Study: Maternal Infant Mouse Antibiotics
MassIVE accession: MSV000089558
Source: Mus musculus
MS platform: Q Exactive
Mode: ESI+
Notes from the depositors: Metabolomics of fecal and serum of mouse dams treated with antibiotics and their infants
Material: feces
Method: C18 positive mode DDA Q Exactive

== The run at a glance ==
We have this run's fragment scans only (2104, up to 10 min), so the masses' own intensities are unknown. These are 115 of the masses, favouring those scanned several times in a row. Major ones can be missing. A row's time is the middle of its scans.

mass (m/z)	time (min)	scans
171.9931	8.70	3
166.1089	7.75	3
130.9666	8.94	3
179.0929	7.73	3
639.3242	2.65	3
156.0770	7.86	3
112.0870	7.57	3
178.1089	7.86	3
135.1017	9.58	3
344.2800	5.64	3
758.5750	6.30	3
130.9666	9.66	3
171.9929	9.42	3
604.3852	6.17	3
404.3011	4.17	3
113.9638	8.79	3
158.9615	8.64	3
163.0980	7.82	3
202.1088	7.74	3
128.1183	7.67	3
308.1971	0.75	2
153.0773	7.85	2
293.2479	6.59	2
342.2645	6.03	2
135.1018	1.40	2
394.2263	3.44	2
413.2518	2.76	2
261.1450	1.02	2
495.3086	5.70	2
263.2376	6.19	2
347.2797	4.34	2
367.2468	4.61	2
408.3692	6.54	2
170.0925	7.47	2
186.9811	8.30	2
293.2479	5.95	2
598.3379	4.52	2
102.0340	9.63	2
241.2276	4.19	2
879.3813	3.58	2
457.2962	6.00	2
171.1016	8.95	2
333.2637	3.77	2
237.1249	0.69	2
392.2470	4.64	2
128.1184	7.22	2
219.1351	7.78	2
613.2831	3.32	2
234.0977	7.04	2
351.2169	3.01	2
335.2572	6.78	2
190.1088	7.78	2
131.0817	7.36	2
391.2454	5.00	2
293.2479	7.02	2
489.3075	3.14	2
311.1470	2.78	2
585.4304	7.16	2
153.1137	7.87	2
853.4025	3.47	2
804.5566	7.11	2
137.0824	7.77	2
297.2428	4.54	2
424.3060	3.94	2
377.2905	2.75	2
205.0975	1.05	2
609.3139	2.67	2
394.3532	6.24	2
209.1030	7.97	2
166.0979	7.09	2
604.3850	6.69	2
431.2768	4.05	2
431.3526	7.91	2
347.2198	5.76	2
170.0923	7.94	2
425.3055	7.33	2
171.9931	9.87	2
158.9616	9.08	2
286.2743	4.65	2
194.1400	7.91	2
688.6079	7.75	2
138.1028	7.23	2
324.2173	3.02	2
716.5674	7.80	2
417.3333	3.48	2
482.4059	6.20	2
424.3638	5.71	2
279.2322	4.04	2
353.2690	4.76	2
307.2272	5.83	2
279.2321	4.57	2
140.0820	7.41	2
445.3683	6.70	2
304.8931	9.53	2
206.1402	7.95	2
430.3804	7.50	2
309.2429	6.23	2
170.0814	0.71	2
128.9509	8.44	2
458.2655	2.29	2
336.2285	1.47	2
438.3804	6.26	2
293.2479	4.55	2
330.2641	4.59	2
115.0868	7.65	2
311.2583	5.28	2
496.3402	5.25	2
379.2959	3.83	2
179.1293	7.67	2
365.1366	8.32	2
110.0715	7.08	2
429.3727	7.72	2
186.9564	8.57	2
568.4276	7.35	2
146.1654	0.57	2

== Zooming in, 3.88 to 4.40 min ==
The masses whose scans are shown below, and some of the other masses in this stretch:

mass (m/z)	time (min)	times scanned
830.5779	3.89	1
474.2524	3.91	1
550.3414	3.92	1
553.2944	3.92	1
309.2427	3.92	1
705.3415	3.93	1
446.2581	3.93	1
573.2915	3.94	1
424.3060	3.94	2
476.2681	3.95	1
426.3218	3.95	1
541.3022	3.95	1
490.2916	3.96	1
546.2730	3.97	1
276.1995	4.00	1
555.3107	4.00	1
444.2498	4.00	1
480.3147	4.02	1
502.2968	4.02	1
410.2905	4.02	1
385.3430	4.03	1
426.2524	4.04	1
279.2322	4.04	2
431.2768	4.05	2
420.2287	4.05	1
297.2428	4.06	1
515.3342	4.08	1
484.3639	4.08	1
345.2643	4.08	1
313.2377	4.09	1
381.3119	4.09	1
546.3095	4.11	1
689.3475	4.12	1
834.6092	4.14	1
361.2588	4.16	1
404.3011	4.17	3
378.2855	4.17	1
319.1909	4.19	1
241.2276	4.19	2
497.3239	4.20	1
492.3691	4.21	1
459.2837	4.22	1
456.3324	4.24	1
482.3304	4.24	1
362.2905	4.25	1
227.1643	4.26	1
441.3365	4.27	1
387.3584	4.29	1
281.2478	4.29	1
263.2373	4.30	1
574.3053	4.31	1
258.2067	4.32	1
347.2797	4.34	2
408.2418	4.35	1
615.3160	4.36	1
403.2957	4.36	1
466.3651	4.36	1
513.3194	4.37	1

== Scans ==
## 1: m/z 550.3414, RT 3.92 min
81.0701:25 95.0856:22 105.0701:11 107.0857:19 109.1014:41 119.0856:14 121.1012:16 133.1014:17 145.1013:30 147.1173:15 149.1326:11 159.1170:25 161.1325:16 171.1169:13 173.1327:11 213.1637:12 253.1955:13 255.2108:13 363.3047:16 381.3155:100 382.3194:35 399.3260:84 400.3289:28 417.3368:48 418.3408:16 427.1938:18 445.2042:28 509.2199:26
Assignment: Likely formula C27H48O8S ([M+NH4]+, ion C27H52NO8S+).

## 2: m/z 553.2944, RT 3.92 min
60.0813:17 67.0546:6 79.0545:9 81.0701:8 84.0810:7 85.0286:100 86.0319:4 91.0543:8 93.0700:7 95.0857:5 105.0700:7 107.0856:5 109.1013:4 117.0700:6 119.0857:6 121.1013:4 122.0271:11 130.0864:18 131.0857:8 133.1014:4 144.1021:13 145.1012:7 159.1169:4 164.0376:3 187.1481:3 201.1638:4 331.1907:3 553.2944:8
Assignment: Ranked ion formulas (unconfirmed): C28H45N2O7S+ 0.55. Assuming C28H45N2O7S+: fragments: 159.1169 C12H15+, 145.1012 C11H13+, 144.1021 C7H14NO2+, 131.0857 C10H11+, 130.0864 C6H12NO2+, 122.0271 C3H8NO2S+, 119.0857 C9H11+, 117.0700 C9H9+, 107.0856 C8H11+, 105.0700 C8H9+, 95.0857 C7H11+, 93.0700 C7H9+, 91.0543 C7H7+, 85.0286 C4H5O2+, 84.0810 C5H10N+, 81.0701 C6H9+, 79.0545 C6H7+, 67.0546 C5H7+, 60.0813 C3H10N+.

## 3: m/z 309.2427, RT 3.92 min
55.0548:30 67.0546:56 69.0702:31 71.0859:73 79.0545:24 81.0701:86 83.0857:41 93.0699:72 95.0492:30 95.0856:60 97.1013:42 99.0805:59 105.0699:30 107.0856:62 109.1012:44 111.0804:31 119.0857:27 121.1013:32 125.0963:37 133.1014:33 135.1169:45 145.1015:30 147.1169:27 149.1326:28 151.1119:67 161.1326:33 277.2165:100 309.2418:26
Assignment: A weak lead: FA 18:3;O methyl ester, C19H32O3, [M+H]+. Confidence 0.62.
Peaks: 55.0548: C4H7+; 67.0546: C5H7+; 69.0702: C5H9+; 71.0859: C5H11+; 79.0545: C6H7+; 81.0701: C6H9+; 83.0857: C6H11+; 93.0699: C7H9+; 95.0492: C6H7O+; 95.0856: C7H11+; 97.1013: C7H13+; 99.0805: C6H11O+; 105.0699: C8H9+; 107.0856: C8H11+; 109.1012: C8H13+; 111.0804: C7H11O+; 119.0857: C9H11+; 121.1013: C9H13+; 125.0963: C8H13O+; 133.1014: C10H13+; 135.1169: C10H15+; 145.1015: C11H13+; 147.1169: C11H15+; 149.1326: C11H17+; 151.1119: C10H15O+; 161.1326: C12H17+; 277.2165: C18H29O2+; 309.2418: C19H33O3+ precursor

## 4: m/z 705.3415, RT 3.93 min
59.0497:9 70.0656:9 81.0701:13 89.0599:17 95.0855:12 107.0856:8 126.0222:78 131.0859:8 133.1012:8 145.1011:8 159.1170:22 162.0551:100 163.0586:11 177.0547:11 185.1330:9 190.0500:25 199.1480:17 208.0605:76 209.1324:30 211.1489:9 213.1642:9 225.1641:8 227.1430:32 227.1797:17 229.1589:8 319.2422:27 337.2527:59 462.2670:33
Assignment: Fragments with one fitting formula: 159.1170 C12H15+, 145.1011 C11H13+, 133.1012 C10H13+, 131.0859 C10H11+, 107.0856 C8H11+, 95.0855 C7H11+, 89.0599 C4H9O2+, 81.0701 C6H9+, 70.0656 C4H8N+, 59.0497 C3H7O+. Commonly read as 89.0599 (polyethylene glycol unit), though other structures fit.

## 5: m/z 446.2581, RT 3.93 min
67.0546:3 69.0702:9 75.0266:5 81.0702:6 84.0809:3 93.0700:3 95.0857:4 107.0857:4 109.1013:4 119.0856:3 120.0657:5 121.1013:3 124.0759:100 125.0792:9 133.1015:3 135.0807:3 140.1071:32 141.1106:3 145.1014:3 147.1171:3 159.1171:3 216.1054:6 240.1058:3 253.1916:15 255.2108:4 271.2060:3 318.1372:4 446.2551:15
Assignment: Likely formula C22H39NO6S ([M+H]+, ion C22H40NO6S+). A better scan would help confirm this. Confidence 0.71.
Peaks: 69.0702: C5H9+; 75.0266: C3H7S+; 81.0702: C6H9+; 95.0857: C7H11+; 120.0657: C4H10NO3+; 124.0759: C7H10NO+; 140.1071: C8H14NO+; 216.1054: C10H18NO2S+; 255.2108: C19H27+; 318.1372: C14H24NO5S+; 446.2551: C22H40NO6S+ precursor

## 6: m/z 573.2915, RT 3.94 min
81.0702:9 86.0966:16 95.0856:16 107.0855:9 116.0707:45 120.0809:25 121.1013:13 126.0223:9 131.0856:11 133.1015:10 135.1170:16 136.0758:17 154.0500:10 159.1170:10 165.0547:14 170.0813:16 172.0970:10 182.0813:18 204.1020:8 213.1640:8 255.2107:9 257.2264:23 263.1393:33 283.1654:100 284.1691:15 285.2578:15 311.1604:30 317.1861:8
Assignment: Fragments with one fitting formula: 172.0970 C8H14NO3+, 170.0813 C8H12NO3+, 159.1170 C12H15+, 154.0500 C7H8NO3+, 136.0758 C8H10NO+, 135.1170 C10H15+, 133.1015 C10H13+, 131.0856 C10H11+, 121.1013 C9H13+, 120.0809 C8H10N+, 116.0707 C5H10NO2+, 107.0855 C8H11+, 95.0856 C7H11+, 86.0966 C5H12N+, 81.0702 C6H9+. Commonly read as 136.0758 (tyrosine immonium), 120.0809 (phenylalanine immonium), 86.0966 (leucine or isoleucine immonium), though other structures fit.

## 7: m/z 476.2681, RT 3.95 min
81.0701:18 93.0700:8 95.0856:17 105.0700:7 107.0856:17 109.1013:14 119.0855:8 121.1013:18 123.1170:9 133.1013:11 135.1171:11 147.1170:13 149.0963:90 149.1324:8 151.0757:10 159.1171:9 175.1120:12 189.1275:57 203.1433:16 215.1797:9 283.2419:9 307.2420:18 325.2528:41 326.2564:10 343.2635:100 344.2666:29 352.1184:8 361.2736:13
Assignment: Likely formula C23H38O7S ([M+NH4]+, ion C23H42NO7S+). Confidence 0.88. Class: Steroids and steroid derivatives. A better scan would help confirm this.
Peaks: 81.0701: C6H9+; 93.0700: C7H9+; 95.0856: C7H11+; 105.0700: C8H9+; 107.0856: C8H11+; 109.1013: C8H13+; 119.0855: C9H11+; 121.1013: C9H13+; 123.1170: C9H15+; 133.1013: C10H13+; 135.1171: C10H15+; 147.1170: C11H15+; 149.0963: C10H13O+; 149.1324: C11H17+; 151.0757: C9H11O2+; 159.1171: C12H15+; 175.1120: C12H15O+; 189.1275: C13H17O+; 203.1433: C14H19O+; 215.1797: C16H23+; 283.2419: C21H31+
Chance of each structure for C23H38O7S [M+NH4]+: CC(CC(=O)O)C1CCC2C3C(O)CC4CC(OS(=O)(=O)O)CCC4(C)C3CCC12C (in silico) 0.05; CC(CC(=O)O)C1CCC2C3C(OS(=O)(=O)O)CC4CC(O)CCC4(C)C3CCC12C (in silico) 0.05; Deoxycholic acid 3-sulfate, CC(CCC(=O)O)C1CCC2C3CCC4CC(OS(=O)(=O)O)CCC4(C)C3CC(O)C12 0.03; other 0.87

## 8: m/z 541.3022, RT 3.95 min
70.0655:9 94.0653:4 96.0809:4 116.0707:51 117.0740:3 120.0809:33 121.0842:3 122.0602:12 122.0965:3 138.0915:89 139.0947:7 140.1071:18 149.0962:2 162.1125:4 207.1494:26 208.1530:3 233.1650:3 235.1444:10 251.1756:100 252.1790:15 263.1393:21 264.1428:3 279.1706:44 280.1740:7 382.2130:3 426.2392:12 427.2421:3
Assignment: Likely formula C29H40N4O6 ([M+H]+, ion C29H41N4O6+). Confidence 0.73.
Peaks: 70.0655: C4H8N+; 116.0707: C5H10NO2+; 120.0809: C8H10N+; 122.0602: C7H8NO+; 138.0915: C8H12NO+; 140.1071: C8H14NO+; 207.1494: C12H19N2O+; 235.1444: C13H19N2O2+; 251.1756: C14H23N2O2+; 263.1393: C14H19N2O3+; 279.1706: C15H23N2O3+; 426.2392: C24H32N3O4+

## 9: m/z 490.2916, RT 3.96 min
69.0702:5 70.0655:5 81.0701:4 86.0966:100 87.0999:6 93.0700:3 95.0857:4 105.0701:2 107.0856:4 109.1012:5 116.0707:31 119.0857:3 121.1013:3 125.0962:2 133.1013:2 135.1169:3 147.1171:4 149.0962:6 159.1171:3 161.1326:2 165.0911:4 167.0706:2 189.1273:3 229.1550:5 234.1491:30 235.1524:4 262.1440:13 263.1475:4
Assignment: Ion formula probably C26H40N3O6+. Confidence 0.86. Class: Carboxylic acids and derivatives.
Peaks: 69.0702: C5H9+; 70.0655: C4H8N+; 81.0701: C6H9+; 86.0966: C5H12N+; 95.0857: C7H11+; 107.0856: C8H11+; 109.1012: C8H13+; 116.0707: C5H10NO2+; 149.0962: C10H13O+; 165.0911: C10H13O2+; 229.1550: C11H21N2O3+; 234.1491: C14H20NO2+; 262.1440: C15H20NO3+

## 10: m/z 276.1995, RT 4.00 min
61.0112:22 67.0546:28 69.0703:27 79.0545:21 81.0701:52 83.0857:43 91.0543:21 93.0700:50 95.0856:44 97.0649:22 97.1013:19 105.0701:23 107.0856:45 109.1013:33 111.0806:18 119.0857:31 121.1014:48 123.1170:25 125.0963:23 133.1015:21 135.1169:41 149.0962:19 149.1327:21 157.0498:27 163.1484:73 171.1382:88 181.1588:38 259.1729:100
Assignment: Ion formula probably C14H30NO2S+. A better scan would help confirm this. Confidence 0.72.
Peaks: 61.0112: C2H5S+; 67.0546: C5H7+; 69.0703: C5H9+; 79.0545: C6H7+; 81.0701: C6H9+; 83.0857: C6H11+; 91.0543: C7H7+; 93.0700: C7H9+; 95.0856: C7H11+; 97.0649: C6H9O+; 97.1013: C7H13+; 105.0701: C8H9+; 107.0856: C8H11+; 109.1013: C8H13+; 111.0806: C7H11O+; 119.0857: C9H11+; 121.1014: C9H13+; 123.1170: C9H15+; 125.0963: C8H13O+; 133.1015: C10H13+; 135.1169: C10H15+; 149.0962: C10H13O+; 149.1327: C11H17+; 163.1484: C12H19+; 171.1382: C10H19O2+; 181.1588: C12H21O+; 259.1729: C14H27O2S+

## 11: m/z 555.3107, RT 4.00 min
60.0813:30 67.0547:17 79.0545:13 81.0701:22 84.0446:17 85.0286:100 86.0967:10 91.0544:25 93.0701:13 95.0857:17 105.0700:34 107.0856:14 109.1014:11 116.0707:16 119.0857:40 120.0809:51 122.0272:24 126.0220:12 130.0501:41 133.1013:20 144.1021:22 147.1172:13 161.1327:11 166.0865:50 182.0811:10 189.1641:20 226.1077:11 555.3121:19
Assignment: Ranked ion formulas (unconfirmed): C28H47N2O7S+ 0.68. Assuming C28H47N2O7S+: assigned product ions: 226.1077 C11H16NO4+, 189.1641 C14H21+, 182.0811 C9H12NO3+, 166.0865 C9H12NO2+, 161.1327 C12H17+, 147.1172 C11H15+, 144.1021 C7H14NO2+, 133.1013 C10H13+, 130.0501 C5H8NO3+, 126.0220 C2H8NO3S+, 122.0272 C3H8NO2S+, 120.0809 C8H10N+, 119.0857 C9H11+, 116.0707 C5H10NO2+, 109.1014 C8H13+, 107.0856 C8H11+, 105.0700 C8H9+, 95.0857 C7H11+, 93.0701 C7H9+, 91.0544 C7H7+, 86.0967 C5H12N+, 85.0286 C4H5O2+, 84.0446 C4H6NO+, 81.0701 C6H9+, 79.0545 C6H7+, 67.0547 C5H7+, 60.0813 C3H10N+.

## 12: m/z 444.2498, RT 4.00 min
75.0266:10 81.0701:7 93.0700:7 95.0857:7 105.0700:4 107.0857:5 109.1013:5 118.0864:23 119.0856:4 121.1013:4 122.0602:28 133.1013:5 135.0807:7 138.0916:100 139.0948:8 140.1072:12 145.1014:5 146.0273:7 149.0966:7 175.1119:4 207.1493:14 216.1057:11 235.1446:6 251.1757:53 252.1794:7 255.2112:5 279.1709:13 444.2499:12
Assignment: Ranked ion formulas (unconfirmed): C24H34N3O5+ 0.58. Top candidate: [M+H]+ of C24H33N3O5. Assuming C24H34N3O5+: assigned ions: 279.1709 C15H23N2O3+, 255.2112 C19H27+, 251.1757 C14H23N2O2+, 235.1446 C13H19N2O2+, 207.1493 C12H19N2O+, 149.0966 C10H13O+, 145.1014 C11H13+, 140.1072 C8H14NO+, 138.0916 C8H12NO+, 135.0807 C9H11O+, 133.1013 C10H13+, 122.0602 C7H8NO+, 121.1013 C9H13+, 119.0856 C9H11+, 118.0864 C5H12NO2+, 109.1013 C8H13+, 107.0857 C8H11+, 105.0700 C8H9+, 95.0857 C7H11+, 93.0700 C7H9+, 81.0701 C6H9+.

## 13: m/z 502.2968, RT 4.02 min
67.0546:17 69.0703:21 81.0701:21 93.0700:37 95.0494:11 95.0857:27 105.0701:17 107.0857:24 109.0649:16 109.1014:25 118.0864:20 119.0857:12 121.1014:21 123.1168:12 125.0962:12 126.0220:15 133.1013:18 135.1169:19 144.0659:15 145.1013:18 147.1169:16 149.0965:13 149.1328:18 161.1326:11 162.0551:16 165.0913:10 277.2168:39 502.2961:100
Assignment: Likely formula C27H45NO4S ([M+Na]+, ion C27H45NNaO4S+). Confidence 0.80. Class: Steroids and steroid derivatives. Another ion of the same compound would help confirm this.
Peaks: 67.0546: C5H7+; 69.0703: C5H9+; 81.0701: C6H9+; 93.0700: C7H9+; 95.0494: C6H7O+; 95.0857: C7H11+; 105.0701: C8H9+; 107.0857: C8H11+; 109.0649: C7H9O+; 109.1014: C8H13+; 118.0864: C5H12NO2+; 119.0857: C9H11+; 121.1014: C9H13+; 123.1168: C9H15+; 125.0962: C8H13O+; 126.0220: C2H8NO3S+; 133.1013: C10H13+; 135.1169: C10H15+; 144.0659: C6H10NO3+; 145.1013: C11H13+; 147.1169: C11H15+; 149.0965: C10H13O+; 149.1328: C11H17+; 161.1326: C12H17+; 162.0551: C9H8NO2+; 165.0913: C10H13O2+; 277.2168: C18H29O2+; 502.2961: C27H45NNaO4S+ precursor

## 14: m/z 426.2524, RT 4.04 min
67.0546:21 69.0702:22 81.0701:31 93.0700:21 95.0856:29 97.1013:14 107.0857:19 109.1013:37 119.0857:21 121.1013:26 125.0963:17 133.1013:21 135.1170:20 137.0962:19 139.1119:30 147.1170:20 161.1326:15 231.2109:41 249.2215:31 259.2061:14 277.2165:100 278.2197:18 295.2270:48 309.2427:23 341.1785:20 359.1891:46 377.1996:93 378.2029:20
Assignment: Likely formula C19H36O7S ([M+NH4]+, ion C19H40NO7S+). Confidence 0.76.
Peaks: 67.0546: C5H7+; 69.0702: C5H9+; 81.0701: C6H9+; 93.0700: C7H9+; 95.0856: C7H11+; 97.1013: C7H13+; 107.0857: C8H11+; 109.1013: C8H13+; 119.0857: C9H11+; 121.1013: C9H13+; 125.0963: C8H13O+; 133.1013: C10H13+; 135.1170: C10H15+; 137.0962: C9H13O+; 139.1119: C9H15O+; 147.1170: C11H15+; 161.1326: C12H17+; 231.2109: C17H27+; 249.2215: C17H29O+; 259.2061: C18H27O+; 277.2165: C18H29O2+; 295.2270: C18H31O3+; 341.1785: C18H29O4S+; 359.1891: C18H31O5S+; 377.1996: C18H33O6S+

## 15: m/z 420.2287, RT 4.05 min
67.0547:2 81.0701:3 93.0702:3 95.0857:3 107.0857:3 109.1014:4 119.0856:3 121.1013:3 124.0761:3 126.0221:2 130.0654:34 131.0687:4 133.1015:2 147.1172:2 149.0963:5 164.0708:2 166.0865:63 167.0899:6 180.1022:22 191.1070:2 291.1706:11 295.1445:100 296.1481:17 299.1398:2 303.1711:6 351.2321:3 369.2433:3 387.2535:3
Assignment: Likely formula C25H29N3O3 ([M+H]+, ion C25H30N3O3+). Confidence 0.80.
Peaks: 109.1014: C8H13+; 130.0654: C9H8N+; 149.0963: C10H13O+; 166.0865: C9H12NO2+; 180.1022: C10H14NO2+; 291.1706: C16H23N2O3+; 295.1445: C18H19N2O2+; 303.1711: C17H23N2O3+

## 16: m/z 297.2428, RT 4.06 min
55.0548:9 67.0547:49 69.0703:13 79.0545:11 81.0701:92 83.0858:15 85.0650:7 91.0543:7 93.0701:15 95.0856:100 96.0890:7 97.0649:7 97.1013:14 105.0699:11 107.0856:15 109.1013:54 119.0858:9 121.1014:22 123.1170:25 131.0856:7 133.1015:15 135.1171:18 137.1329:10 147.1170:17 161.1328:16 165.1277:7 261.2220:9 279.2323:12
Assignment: A weak lead: FA 18:1;O2, C18H34O4, [M+H-H2O]+. Confidence 0.55.
Peaks: 55.0548: C4H7+; 67.0547: C5H7+; 69.0703: C5H9+; 79.0545: C6H7+; 81.0701: C6H9+; 83.0858: C6H11+; 85.0650: C5H9O+; 91.0543: C7H7+; 93.0701: C7H9+; 95.0856: C7H11+; 97.0649: C6H9O+; 97.1013: C7H13+; 105.0699: C8H9+; 107.0856: C8H11+; 109.1013: C8H13+; 119.0858: C9H11+; 121.1014: C9H13+; 123.1170: C9H15+; 131.0856: C10H11+; 133.1015: C10H13+; 135.1171: C10H15+; 137.1329: C10H17+; 147.1170: C11H15+; 161.1328: C12H17+; 165.1277: C11H17O+; 261.2220: C18H29O+; 279.2323: C18H31O2+

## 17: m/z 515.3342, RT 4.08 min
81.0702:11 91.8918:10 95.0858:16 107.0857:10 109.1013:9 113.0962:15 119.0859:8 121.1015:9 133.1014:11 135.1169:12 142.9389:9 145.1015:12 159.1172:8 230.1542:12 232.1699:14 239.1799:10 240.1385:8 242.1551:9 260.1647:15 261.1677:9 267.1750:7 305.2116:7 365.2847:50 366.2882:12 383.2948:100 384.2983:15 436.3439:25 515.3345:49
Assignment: Ion formula probably C29H48NaO6+. A better scan would help confirm this. Confidence 0.77.
Peaks: 81.0702: C6H9+; 95.0858: C7H11+; 107.0857: C8H11+; 109.1013: C8H13+; 113.0962: C7H13O+; 119.0859: C9H11+; 121.1015: C9H13+; 133.1014: C10H13+; 135.1169: C10H15+; 145.1015: C11H13+; 159.1172: C12H15+; 239.1799: C18H23+; 267.1750: C19H23O+; 305.2116: C19H29O3+; 365.2847: C26H37O+; 383.2948: C26H39O2+; 515.3345: C29H48NaO6+ precursor

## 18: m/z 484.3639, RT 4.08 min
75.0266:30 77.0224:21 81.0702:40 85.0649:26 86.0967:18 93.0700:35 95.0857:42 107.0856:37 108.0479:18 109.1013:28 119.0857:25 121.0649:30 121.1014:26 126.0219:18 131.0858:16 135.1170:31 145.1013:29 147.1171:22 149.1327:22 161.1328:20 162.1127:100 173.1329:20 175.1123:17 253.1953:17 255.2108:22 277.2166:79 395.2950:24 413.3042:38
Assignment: Ion formula C27H50NO6+; adduct and structure open. Confidence 0.97. Class: Steroids and steroid derivatives. A better scan would help confirm this.
Peaks: 81.0702: C6H9+; 85.0649: C5H9O+; 93.0700: C7H9+; 95.0857: C7H11+; 107.0856: C8H11+; 109.1013: C8H13+; 119.0857: C9H11+; 121.0649: C8H9O+; 121.1014: C9H13+; 131.0858: C10H11+; 135.1170: C10H15+; 145.1013: C11H13+; 147.1171: C11H15+; 149.1327: C11H17+; 161.1328: C12H17+; 162.1127: C7H16NO3+; 173.1329: C13H17+; 175.1123: C12H15O+; 253.1953: C19H25+; 255.2108: C19H27+; 277.2166: C18H29O2+; 395.2950: C27H39O2+

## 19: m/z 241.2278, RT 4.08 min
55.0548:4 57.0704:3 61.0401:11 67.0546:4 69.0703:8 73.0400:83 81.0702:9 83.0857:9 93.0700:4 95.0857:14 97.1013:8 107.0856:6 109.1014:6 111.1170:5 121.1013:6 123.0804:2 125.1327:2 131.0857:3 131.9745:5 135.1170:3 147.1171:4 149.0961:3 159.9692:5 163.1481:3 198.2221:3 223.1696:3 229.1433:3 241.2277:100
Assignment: Ion formula probably C14H29N2O+. Confidence 0.76.
Peaks: 55.0548: C4H7+; 57.0704: C4H9+; 67.0546: C5H7+; 69.0703: C5H9+; 73.0400: C2H5N2O+; 81.0702: C6H9+; 83.0857: C6H11+; 93.0700: C7H9+; 95.0857: C7H11+; 97.1013: C7H13+; 107.0856: C8H11+; 109.1014: C8H13+; 111.1170: C8H15+; 121.1013: C9H13+; 241.2277: C14H29N2O+ precursor

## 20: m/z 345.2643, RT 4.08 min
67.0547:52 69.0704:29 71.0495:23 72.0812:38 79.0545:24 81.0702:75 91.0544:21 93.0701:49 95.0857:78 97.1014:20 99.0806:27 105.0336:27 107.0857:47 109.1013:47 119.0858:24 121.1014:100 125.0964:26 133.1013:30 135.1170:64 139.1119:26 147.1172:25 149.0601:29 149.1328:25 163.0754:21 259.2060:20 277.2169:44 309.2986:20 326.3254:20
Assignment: Fragments with one fitting formula: 139.1119 C9H15O+, 135.1170 C10H15+, 133.1013 C10H13+, 125.0964 C8H13O+, 121.1014 C9H13+, 119.0858 C9H11+, 109.1013 C8H13+, 107.0857 C8H11+, 99.0806 C6H11O+, 97.1014 C7H13+, 95.0857 C7H11+, 93.0701 C7H9+, 91.0544 C7H7+, 81.0702 C6H9+, 79.0545 C6H7+, 72.0812 C4H10N+, 71.0495 C4H7O+, 69.0704 C5H9+, 67.0547 C5H7+. Commonly read as 91.0544 (benzyl or tropylium), though other structures fit.

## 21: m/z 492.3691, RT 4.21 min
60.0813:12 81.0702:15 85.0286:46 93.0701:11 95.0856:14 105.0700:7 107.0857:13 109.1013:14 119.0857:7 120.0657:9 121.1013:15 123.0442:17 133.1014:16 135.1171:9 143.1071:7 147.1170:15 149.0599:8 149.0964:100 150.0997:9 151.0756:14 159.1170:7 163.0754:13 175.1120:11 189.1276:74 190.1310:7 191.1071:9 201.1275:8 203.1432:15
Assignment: CAR 22:4;O, C29H49NO5, [M+H]+; acylcarnitine by its class-specific fragments.
Peaks: 60.0813: C3H10N+; 81.0702: C6H9+; 85.0286: C4H5O2+; 93.0701: C7H9+; 95.0856: C7H11+; 105.0700: C8H9+; 107.0857: C8H11+; 109.1013: C8H13+; 119.0857: C9H11+; 120.0657: C4H10NO3+; 121.1013: C9H13+; 123.0442: C7H7O2+; 133.1014: C10H13+; 135.1171: C10H15+; 143.1071: C8H15O2+; 147.1170: C11H15+; 149.0599: C9H9O2+; 149.0964: C10H13O+; 151.0756: C9H11O2+; 159.1170: C12H15+; 163.0754: C10H11O2+; 175.1120: C12H15O+; 189.1276: C13H17O+; 191.1071: C12H15O2+; 201.1275: C14H17O+; 203.1432: C14H19O+

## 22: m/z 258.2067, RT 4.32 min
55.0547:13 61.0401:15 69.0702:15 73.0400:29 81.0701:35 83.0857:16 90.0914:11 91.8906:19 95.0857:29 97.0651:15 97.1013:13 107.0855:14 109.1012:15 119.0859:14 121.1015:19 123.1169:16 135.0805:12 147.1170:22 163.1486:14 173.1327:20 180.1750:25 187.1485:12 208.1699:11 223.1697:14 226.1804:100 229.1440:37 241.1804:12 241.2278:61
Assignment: Likely formula C14H27NO3 ([M+H]+, ion C14H28NO3+). Confidence 0.88.
Peaks: 55.0547: C4H7+; 69.0702: C5H9+; 81.0701: C6H9+; 83.0857: C6H11+; 90.0914: C4H12NO+; 95.0857: C7H11+; 97.0651: C6H9O+; 97.1013: C7H13+; 107.0855: C8H11+; 109.1012: C8H13+; 119.0859: C9H11+; 121.1015: C9H13+; 123.1169: C9H15+; 135.0805: C9H11O+; 147.1170: C11H15+; 163.1486: C12H19+; 173.1327: C13H17+; 180.1750: C12H22N+; 187.1485: C14H19+; 208.1699: C13H22NO+; 223.1697: C14H23O2+; 226.1804: C13H24NO2+; 241.1804: C14H25O3+

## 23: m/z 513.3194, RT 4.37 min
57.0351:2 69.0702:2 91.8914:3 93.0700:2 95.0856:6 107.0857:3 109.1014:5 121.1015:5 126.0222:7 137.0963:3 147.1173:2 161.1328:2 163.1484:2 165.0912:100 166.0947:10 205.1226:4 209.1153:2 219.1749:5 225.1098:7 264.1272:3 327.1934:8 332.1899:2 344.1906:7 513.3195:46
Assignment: Likely formula C29H46O6 ([M+Na]+, ion C29H46NaO6+). Confidence 0.93. Class: Prenol lipids. Another ion of the same compound would help confirm this.
Peaks: 95.0856: C7H11+; 109.1014: C8H13+; 121.1015: C9H13+; 165.0912: C10H13O2+; 219.1749: C15H23O+; 225.1098: C10H18NaO4+; 327.1934: C19H28NaO3+; 513.3195: C29H46NaO6+ precursor

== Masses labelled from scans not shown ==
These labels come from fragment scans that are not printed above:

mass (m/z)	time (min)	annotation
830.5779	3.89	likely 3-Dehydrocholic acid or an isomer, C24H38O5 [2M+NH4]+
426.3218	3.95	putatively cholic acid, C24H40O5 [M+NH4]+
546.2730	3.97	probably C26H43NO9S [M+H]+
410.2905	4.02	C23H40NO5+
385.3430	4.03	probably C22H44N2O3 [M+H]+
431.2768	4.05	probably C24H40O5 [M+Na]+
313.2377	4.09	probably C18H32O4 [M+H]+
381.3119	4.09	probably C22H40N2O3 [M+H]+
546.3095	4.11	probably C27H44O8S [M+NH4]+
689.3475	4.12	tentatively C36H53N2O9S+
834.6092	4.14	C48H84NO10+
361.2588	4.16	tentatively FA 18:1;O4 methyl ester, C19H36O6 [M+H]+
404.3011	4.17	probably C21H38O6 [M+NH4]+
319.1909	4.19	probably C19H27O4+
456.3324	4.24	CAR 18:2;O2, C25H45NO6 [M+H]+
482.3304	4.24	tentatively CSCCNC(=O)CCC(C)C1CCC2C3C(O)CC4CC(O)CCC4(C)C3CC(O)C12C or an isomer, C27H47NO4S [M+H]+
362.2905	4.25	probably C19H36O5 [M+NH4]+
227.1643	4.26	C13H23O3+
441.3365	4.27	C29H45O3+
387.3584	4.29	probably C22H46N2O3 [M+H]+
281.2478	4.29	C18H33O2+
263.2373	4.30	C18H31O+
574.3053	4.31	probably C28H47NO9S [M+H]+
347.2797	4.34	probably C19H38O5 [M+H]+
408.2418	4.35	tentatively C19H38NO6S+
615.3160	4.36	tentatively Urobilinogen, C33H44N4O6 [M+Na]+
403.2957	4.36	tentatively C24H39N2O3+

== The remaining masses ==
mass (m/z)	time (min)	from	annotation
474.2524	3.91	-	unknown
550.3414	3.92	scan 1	probably C27H48O8S [M+NH4]+
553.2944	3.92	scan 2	unknown
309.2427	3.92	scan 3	tentatively FA 18:3;O methyl ester, C19H32O3 [M+H]+
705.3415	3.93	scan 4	unknown
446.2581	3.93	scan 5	probably C22H39NO6S [M+H]+
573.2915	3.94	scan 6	unknown
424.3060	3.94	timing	probably [M+NH4]+ of the molecule that gives 830.5779 (likely 3-Dehydrocholic acid or an isomer)
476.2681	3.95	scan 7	probably C23H38O7S [M+NH4]+
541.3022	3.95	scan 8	probably C29H40N4O6 [M+H]+
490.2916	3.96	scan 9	tentatively C26H40N3O6+
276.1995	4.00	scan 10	tentatively C14H30NO2S+
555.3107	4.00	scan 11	unknown
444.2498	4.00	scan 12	unknown
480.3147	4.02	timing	probably [M+H]+ of the molecule that gives 502.2968 (C27H45NO4S)
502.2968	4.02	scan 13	probably C27H45NO4S [M+Na]+
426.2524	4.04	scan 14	probably C19H36O7S [M+NH4]+
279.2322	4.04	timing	probably [M+H-2H2O]+ of the molecule that gives 297.2428 (tentatively FA 18:1;O2)
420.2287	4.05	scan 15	probably C25H29N3O3 [M+H]+
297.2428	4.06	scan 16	tentatively FA 18:1;O2, C18H34O4 [M+H-H2O]+
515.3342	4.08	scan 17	tentatively C29H48NaO6+
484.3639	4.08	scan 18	probably C27H50NO6+
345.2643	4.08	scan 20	unknown
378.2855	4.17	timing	probably [M+NH4]+ of the molecule that gives 361.2588 (tentatively FA 18:1;O4 methyl ester)
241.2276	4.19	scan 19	tentatively C14H29N2O+
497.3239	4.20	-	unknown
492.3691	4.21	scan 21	CAR 22:4;O, C29H49NO5 [M+H]+
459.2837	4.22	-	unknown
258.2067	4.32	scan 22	probably C14H27NO3 [M+H]+
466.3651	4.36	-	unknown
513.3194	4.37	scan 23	probably C29H46O6 [M+Na]+

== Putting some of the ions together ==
- At 3.89 min, 2 masses probably come from one molecule, likely 3-Dehydrocholic acid or an isomer (C24H38O5): 830.5779 [2M+NH4]+ and 424.3060 [M+NH4]+.
- At 4.02 min, 2 masses probably come from one molecule, C27H45NO4S: 502.2968 [M+Na]+ and 480.3147 [M+H]+.
- At 4.06 min, 2 masses probably come from one molecule, tentatively FA 18:1;O2 (C18H34O4): 297.2428 [M+H-H2O]+ and 279.2322 [M+H-2H2O]+.
- At 4.16 min, 2 masses probably come from one molecule, tentatively FA 18:1;O4 methyl ester (C19H36O6): 361.2588 [M+H]+ and 378.2855 [M+NH4]+.